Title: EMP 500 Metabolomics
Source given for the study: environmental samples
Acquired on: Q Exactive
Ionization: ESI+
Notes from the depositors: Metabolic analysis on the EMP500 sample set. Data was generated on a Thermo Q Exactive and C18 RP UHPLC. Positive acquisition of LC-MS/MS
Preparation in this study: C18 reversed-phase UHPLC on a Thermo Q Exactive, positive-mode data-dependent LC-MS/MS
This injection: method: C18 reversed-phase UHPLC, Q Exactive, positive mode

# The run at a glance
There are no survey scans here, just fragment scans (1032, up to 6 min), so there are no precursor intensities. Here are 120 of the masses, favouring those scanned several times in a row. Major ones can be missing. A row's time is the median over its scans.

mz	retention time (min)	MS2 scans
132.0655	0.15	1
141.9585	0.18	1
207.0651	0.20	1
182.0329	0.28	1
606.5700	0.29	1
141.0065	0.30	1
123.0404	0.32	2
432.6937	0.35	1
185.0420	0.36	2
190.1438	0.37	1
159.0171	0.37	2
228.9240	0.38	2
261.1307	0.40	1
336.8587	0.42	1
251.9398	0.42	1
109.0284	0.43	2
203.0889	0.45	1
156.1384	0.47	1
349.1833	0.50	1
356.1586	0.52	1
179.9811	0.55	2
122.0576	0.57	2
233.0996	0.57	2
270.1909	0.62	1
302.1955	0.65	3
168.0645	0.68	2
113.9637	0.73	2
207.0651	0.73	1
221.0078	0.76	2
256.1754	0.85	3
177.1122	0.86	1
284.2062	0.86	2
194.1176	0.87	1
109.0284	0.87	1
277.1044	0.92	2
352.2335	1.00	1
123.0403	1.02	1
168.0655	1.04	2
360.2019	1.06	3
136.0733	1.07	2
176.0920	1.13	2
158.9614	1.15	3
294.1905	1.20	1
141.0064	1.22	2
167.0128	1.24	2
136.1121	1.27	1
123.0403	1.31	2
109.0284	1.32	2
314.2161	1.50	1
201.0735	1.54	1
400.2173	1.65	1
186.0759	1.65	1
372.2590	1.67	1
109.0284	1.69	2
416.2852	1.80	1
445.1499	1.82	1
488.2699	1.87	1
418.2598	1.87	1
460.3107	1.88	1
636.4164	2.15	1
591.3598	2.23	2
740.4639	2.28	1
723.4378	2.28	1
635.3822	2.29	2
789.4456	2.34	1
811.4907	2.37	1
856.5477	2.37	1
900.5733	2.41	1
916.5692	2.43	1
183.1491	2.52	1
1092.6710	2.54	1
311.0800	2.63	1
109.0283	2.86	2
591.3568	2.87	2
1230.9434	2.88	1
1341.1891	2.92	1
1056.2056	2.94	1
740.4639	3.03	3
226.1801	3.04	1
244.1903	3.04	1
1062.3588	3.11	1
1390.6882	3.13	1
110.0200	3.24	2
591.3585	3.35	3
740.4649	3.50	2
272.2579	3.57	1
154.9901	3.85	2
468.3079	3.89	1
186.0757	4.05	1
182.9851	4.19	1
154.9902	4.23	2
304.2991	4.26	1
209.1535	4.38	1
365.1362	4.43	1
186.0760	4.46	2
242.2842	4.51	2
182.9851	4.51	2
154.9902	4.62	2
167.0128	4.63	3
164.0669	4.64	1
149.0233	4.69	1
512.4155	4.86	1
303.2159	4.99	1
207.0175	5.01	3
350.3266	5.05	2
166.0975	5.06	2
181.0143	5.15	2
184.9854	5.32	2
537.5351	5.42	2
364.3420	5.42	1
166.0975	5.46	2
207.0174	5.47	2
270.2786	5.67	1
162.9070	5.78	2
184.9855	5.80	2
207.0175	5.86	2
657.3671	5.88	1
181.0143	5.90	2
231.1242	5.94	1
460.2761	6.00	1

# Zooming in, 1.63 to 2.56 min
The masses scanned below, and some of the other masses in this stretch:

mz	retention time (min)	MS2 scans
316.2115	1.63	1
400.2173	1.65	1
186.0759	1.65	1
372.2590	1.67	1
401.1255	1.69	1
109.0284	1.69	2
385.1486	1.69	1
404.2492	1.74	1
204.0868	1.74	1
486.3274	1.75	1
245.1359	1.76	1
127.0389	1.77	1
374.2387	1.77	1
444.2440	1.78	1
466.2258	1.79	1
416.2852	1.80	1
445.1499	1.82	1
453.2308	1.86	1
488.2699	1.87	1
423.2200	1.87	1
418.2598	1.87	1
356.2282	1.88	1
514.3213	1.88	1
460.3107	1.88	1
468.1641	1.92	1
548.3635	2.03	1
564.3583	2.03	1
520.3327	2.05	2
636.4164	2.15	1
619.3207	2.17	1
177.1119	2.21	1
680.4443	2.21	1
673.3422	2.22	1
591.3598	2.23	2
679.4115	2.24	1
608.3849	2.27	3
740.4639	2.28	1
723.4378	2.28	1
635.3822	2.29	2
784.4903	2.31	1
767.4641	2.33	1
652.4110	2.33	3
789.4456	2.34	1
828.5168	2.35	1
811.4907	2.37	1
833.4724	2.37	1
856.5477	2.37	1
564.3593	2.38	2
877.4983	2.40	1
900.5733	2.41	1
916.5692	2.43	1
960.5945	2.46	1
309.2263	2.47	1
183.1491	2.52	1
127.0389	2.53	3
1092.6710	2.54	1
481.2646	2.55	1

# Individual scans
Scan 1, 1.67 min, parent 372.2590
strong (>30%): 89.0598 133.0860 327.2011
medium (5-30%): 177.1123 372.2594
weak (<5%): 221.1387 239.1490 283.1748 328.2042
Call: Ion C16H38NO8+, likely [M+NH4]+ of C16H34O8; structure open. Class: Organooxygen compounds.
Assigned peaks: 89.0598 C4H9O2+; 239.1490 C10H23O6+ (C6H15NO2 lost); 283.1748 C12H27O7+ (C4H11NO lost); 327.2011 C14H31O8+ (C2H7N lost); 372.2594 C16H38NO8+ precursor
Chance of each structure for C16H34O8 [M+NH4]+: 0.20 CCOCCOCCOCCOCCOCCOCCOCCO; 0.80 not listed

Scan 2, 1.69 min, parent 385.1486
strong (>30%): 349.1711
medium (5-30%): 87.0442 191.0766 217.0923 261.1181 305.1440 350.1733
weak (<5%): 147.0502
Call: Precursor loses HCl to 349.1711. Fragments with one fitting formula: 87.0442 C4H7O2+.

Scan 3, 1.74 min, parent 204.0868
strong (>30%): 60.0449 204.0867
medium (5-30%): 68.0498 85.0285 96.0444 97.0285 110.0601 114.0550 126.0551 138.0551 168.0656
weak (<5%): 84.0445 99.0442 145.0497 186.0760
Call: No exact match. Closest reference: Glucosamine, NC1C(O)OC(CO)C(O)C1O ([M+H-H2O]+ 162.0761), shifted by +42.0106 (+C2H2O). Ion formula C8H14NO5+. The link is tentative.
Assigned peaks: 60.0449 C2H6NO+ (C6H8O4 lost); 68.0498 C4H6N+ (C4H8O5 lost); 84.0445 C4H6NO+ (C4H8O4 lost); 85.0285 C4H5O2+ (C4H9NO3 lost); 96.0444 C5H6NO+ (C3H8O4 lost); 97.0285 C5H5O2+ (C3H9NO3 lost); 99.0442 C5H7O2+ (C3H7NO3 lost); 110.0601 C6H8NO+ (C2H6O4 lost); 114.0550 C5H8NO2+ (C3H6O3 lost); 126.0551 C6H8NO2+ (C2H6O3 lost); 138.0551 C7H8NO2+; 145.0497 C6H9O4+ (C2H5NO lost); 168.0656 C8H10NO3+ (2 H2O lost); 186.0760 C8H12NO4+ (H2O lost); 204.0867 C8H14NO5+ precursor

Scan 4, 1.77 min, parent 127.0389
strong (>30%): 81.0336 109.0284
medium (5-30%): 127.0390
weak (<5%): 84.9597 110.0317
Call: Composition C6H7O3+; not identified further.
Assigned peaks: 81.0336 C5H5O+ (CH2O2 lost); 109.0284 C6H5O2+ (H2O lost); 127.0390 C6H7O3+ precursor

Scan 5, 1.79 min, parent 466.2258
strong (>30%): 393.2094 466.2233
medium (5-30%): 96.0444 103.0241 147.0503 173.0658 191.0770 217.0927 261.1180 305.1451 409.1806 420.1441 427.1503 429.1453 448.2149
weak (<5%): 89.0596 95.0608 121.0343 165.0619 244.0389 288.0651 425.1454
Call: Precursor loses H2O to 448.2149. Fragments with one fitting formula: 96.0444 C5H6NO+.

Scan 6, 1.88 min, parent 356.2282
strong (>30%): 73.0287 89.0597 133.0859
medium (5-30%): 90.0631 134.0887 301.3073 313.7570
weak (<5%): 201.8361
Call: Ion C15H34NO8+, likely [M+NH4]+ of C15H30O8; structure open.
Assigned peaks: 73.0287 C3H5O2+; 89.0597 C4H9O2+
Chance of each structure for C15H30O8 [M+NH4]+: 0.18 CCOC(=O)CCOCCOCCOCCOCCOCCO; 0.13 O=CCCOCCOCCOCCOCCOCCOCCO (in silico); 0.06 OCCOCCOCCOCCOCCOCCOCC1CO1; 0.63 not listed

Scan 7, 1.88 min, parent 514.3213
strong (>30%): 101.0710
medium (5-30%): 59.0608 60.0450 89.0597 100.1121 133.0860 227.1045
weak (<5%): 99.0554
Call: Tentative composition C23H48NO11+. This spectrum alone may not be enough to confirm it. Some main peaks are unassigned, so the spectrum may be mixed.

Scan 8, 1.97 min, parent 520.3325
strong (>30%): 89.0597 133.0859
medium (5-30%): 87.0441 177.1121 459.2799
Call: C22H46O12, seen as [M+NH4]+. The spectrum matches undecaethylene glycol, OCCOCCOCCOCCOCCOCCOCCOCCOCCOCCOCCO (MSI level 2).
Assigned peaks: 87.0441 C4H7O2+; 89.0597 C4H9O2+ (piece *CCOCCO)

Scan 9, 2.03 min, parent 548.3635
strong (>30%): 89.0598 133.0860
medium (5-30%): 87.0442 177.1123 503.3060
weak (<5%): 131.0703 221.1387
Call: Ion C24H54NO12+, likely [M+NH4]+ of C24H50O12; structure open.
Assigned peaks: 87.0442 C4H7O2+; 89.0598 C4H9O2+; 503.3060 C22H47O12+ (C2H7N lost)
Chance of each structure for C24H50O12 [M+NH4]+: 0.13 CCOCCOCCOCCOCCOCCOCCOCCOCCOCCOCCOCCO (in silico); 0.87 not listed

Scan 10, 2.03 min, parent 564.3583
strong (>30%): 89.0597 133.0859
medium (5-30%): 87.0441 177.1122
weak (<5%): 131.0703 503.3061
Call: Level 3: C24H50O13 | [M+NH4]+ | dodecaethylene glycol or isomer | OCCOCCOCCOCCOCCOCCOCCOCCOCCOCCOCCOCCO.
Assigned peaks: 87.0441 C4H7O2+; 89.0597 C4H9O2+; 131.0703 C6H11O3+; 503.3061 C22H47O12+ (C2H7NO lost)

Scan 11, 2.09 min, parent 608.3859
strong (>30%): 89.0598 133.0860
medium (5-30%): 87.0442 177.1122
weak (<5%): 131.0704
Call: Level 3: C26H54O14 | [M+NH4]+ | HO-PEG13-OH or isomer | C(COCCOCCOCCOCCO)OCCOCCOCCOCCOCCOCCOCCOCCO.
Assigned peaks: 87.0442 C4H7O2+; 89.0598 C4H9O2+

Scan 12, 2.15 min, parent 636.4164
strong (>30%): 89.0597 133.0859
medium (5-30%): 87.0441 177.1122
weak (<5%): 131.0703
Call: Ion C28H62NO14+, likely [M+NH4]+ of C28H58O14; structure open.
Assigned peaks: 87.0441 C4H7O2+; 89.0597 C4H9O2+; 131.0703 C6H11O3+
Chance of each structure for C28H58O14 [M+NH4]+: 0.19 CCOCCOCCOCCOCCOCCOCCOCCOCCOCCOCCOCCOCCOCCO; 0.13 OCCOCCOCCOCCOCCOCCOCCCCOCCOCCOCCOCCOCCOCCO (in silico); 0.68 not listed

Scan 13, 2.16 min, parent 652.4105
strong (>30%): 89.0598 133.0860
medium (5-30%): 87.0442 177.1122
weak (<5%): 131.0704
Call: [M+NH4]+ of C28H58O15. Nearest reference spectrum HO-PEG14-OH, C(COCCOCCOCCOCCOCCOCCOCCOCCOCCOCCOCCO)OCCOCCO; the fit is partial, so an isomer is as likely.
Assigned peaks: 87.0442 C4H7O2+; 89.0598 C4H9O2+; 131.0704 C6H11O3+

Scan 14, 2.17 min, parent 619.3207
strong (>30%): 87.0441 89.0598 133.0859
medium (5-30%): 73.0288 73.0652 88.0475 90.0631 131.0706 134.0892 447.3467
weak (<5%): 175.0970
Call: Fragments with one fitting formula: 131.0706 C6H11O3+, 89.0598 C4H9O2+, 87.0441 C4H7O2+, 73.0652 C4H9O+, 73.0288 C3H5O2+.

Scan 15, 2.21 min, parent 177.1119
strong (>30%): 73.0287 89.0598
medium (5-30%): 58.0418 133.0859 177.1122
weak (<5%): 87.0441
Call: Composition C8H17O4+; not identified further.
Assigned peaks: 73.0287 C3H5O2+ (C5H12O2 lost); 87.0441 C4H7O2+ (C4H10O2 lost); 89.0598 C4H9O2+ (C4H8O2 lost)

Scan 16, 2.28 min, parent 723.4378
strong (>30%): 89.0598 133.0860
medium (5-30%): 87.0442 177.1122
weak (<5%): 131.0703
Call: C32H66O17, seen as [M+H]+; assigned to HO-PEG16-OH, OCCOCCOCCOCCOCCOCCOCCOCCOCCOCCOCCOCCOCCOCCOCCOCCO.
Assigned peaks: 87.0442 C4H7O2+; 89.0598 C4H9O2+ (piece *CCOCCO); 131.0703 C6H11O3+
Chance of each structure for C32H66O17 [M+H]+: 0.95 HO-PEG16-OH, OCCOCCOCCOCCOCCOCCOCCOCCOCCOCCOCCOCCOCCOCCOCCOCCO; 0.05 not listed

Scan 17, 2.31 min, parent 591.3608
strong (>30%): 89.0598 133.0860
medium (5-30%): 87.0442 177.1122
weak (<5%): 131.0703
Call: [M+H]+, C26H54O14, OCCOCCOCCOCCOCCOCCOCCOCCOCCOCCOCCOCCOCCO, HO-PEG13-OH [level 2].
Assigned peaks: 87.0442 C4H7O2+; 89.0598 C4H9O2+ (piece *CCOCCO); 131.0703 C6H11O3+

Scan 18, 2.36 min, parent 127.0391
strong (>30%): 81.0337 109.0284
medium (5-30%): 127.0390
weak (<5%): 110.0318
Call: Composition C6H7O3+; not identified further. May be an in-source fragment.
Assigned peaks: 81.0337 C5H5O+ (CH2O2 lost); 109.0284 C6H5O2+ (H2O lost); 127.0390 C6H7O3+ precursor

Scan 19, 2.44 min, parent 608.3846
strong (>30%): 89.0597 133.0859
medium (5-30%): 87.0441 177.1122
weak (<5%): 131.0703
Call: Tentative: HO-PEG13-OH (C26H54O14, [M+NH4]+), OCCOCCOCCOCCOCCOCCOCCOCCOCCOCCOCCOCCOCCO, or a close isomer.
Assigned peaks: 87.0441 C4H7O2+; 89.0597 C4H9O2+

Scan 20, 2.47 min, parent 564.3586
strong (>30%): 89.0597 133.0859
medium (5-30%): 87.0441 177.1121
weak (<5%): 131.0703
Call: C24H50O13, seen as [M+NH4]+. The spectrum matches dodecaethylene glycol, OCCOCCOCCOCCOCCOCCOCCOCCOCCOCCOCCOCCO (MSI level 2).
Assigned peaks: 87.0441 C4H7O2+; 89.0597 C4H9O2+ (piece *CCOCCO); 131.0703 C6H11O3+

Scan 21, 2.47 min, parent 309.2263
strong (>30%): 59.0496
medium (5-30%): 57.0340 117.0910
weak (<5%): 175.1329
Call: Ion C15H33O6+, likely [M+H]+ of C15H32O6; structure open. Class: Organooxygen compounds.
Assigned peaks: 57.0340 C3H5O+; 59.0496 C3H7O+; 117.0910 C6H13O2+ (C9H20O4 lost)
Chance of each structure for C15H32O6 [M+H]+: 0.28 PPG (5), CC(O)COC(C)COC(C)COC(C)COC(C)CO; 0.08 CC(O)COCC(C)OC(C)COCC(C)OC(C)CO; 0.04 CC(O)COC(C)COCC(C)OCC(C)OCC(C)O; 0.03 OCCCOCCCOCCCOCCCOCCCO; 0.57 not listed

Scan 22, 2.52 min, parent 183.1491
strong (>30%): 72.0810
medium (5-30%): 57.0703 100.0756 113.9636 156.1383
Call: Ion C10H19N2O+, likely [M+H]+ of C10H18N2O; structure open.
Assigned peaks: 57.0703 C4H9+ (C6H10N2O lost); 72.0810 C4H10N+ (C6H9NO lost); 100.0756 C5H10NO+ (C5H9N lost); 156.1383 C9H18NO+ (HCN lost)

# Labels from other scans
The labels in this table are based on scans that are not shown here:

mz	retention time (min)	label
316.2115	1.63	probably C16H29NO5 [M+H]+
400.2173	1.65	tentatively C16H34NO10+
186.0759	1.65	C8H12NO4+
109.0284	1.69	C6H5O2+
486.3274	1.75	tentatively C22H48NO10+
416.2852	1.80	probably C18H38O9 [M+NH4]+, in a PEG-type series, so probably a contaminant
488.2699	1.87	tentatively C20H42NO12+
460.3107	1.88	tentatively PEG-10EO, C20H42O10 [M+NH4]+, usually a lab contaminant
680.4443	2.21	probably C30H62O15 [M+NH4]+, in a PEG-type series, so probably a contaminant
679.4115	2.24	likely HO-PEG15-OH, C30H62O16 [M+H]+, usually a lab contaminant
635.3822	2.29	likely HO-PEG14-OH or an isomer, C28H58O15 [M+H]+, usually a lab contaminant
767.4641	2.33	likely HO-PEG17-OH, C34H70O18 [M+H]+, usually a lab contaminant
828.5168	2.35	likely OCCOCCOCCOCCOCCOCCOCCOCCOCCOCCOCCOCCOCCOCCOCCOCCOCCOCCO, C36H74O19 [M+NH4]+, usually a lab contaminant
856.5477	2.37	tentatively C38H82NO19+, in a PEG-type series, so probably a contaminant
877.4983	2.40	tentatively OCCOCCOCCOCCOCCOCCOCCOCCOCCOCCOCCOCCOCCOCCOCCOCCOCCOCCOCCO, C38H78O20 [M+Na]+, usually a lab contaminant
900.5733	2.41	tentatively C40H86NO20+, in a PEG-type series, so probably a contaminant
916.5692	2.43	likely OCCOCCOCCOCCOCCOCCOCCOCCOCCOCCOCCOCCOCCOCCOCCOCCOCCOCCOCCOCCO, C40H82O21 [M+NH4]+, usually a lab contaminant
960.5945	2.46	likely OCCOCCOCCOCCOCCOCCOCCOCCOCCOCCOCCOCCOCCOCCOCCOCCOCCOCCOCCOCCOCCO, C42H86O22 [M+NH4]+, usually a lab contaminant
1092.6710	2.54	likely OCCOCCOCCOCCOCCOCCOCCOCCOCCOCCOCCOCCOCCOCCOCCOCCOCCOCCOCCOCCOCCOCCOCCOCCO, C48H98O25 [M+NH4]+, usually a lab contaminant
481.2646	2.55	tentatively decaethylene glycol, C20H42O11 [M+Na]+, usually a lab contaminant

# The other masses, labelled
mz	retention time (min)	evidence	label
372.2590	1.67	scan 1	probably C16H34O8 [M+NH4]+, in a PEG-type series, so probably a contaminant
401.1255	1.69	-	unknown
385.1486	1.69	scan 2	unknown
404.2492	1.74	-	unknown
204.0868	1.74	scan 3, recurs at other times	C8H14NO5+ (perhaps background, or a peak's tail)
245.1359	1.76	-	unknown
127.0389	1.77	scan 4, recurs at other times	C6H7O3+ (perhaps background, or a peak's tail)
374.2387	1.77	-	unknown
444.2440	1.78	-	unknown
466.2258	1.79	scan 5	unknown
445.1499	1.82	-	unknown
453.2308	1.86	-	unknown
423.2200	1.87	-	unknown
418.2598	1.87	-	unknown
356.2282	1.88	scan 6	probably C15H30O8 [M+NH4]+
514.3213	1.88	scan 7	tentatively C23H48NO11+ (the spectrum may be mixed)
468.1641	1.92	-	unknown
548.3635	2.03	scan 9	probably C24H50O12 [M+NH4]+, in a PEG-type series, so probably a contaminant
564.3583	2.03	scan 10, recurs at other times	tentatively dodecaethylene glycol or an isomer, C24H50O13 [M+NH4]+, usually a lab contaminant (perhaps background, or a peak's tail)
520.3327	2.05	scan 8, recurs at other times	putatively undecaethylene glycol, C22H46O12 [M+NH4]+, usually a lab contaminant (perhaps background, or a peak's tail)
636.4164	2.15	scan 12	probably C28H58O14 [M+NH4]+, in a PEG-type series, so probably a contaminant
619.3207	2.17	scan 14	unknown
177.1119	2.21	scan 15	C8H17O4+
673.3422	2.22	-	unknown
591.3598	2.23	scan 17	putatively HO-PEG13-OH, C26H54O14 [M+H]+, usually a lab contaminant
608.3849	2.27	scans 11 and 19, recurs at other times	tentatively HO-PEG13-OH or an isomer, C26H54O14 [M+NH4]+, usually a lab contaminant (perhaps background, or a peak's tail)
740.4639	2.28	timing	probably [M+NH4]+ of the molecule that gives 723.4378 (HO-PEG16-OH), usually a lab contaminant
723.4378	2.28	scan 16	HO-PEG16-OH, C32H66O17 [M+H]+, usually a lab contaminant
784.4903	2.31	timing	probably [M+NH4]+ of the molecule that gives 767.4641 (likely HO-PEG17-OH), usually a lab contaminant
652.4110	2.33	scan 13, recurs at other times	tentatively HO-PEG14-OH or an isomer, C28H58O15 [M+NH4]+, usually a lab contaminant (perhaps background, or a peak's tail)
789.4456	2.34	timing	probably [M+Na]+ of the molecule that gives 767.4641 (likely HO-PEG17-OH), usually a lab contaminant
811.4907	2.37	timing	probably [M+H]+ of the molecule that gives 828.5168 (C36H74O19), usually a lab contaminant
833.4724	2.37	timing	probably [M+Na]+ of the molecule that gives 828.5168 (C36H74O19), usually a lab contaminant
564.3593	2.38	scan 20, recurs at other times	putatively dodecaethylene glycol, C24H50O13 [M+NH4]+, usually a lab contaminant (perhaps background, or a peak's tail)
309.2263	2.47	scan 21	probably C15H32O6 [M+H]+
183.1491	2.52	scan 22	probably C10H18N2O [M+H]+
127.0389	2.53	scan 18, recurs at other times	C6H7O3+ (perhaps background, or a peak's tail)

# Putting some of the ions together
- At 2.28 min, 2 masses probably come from one molecule, HO-PEG16-OH (C32H66O17), usually a lab contaminant: 723.4378 [M+H]+ and 740.4639 [M+NH4]+.
- At 2.33 min, 3 masses probably come from one molecule, likely HO-PEG17-OH (C34H70O18), usually a lab contaminant: 767.4641 [M+H]+, 789.4456 [M+Na]+ and 784.4903 [M+NH4]+.
- At 2.35 min, 3 masses probably come from one molecule, likely OCCOCCOCCOCCOCCOCCOCCOCCOCCOCCOCCOCCOCCOCCOCCOCCOCCOCCO (C36H74O19), usually a lab contaminant: 828.5168 [M+NH4]+, 811.4907 [M+H]+ and 833.4724 [M+Na]+.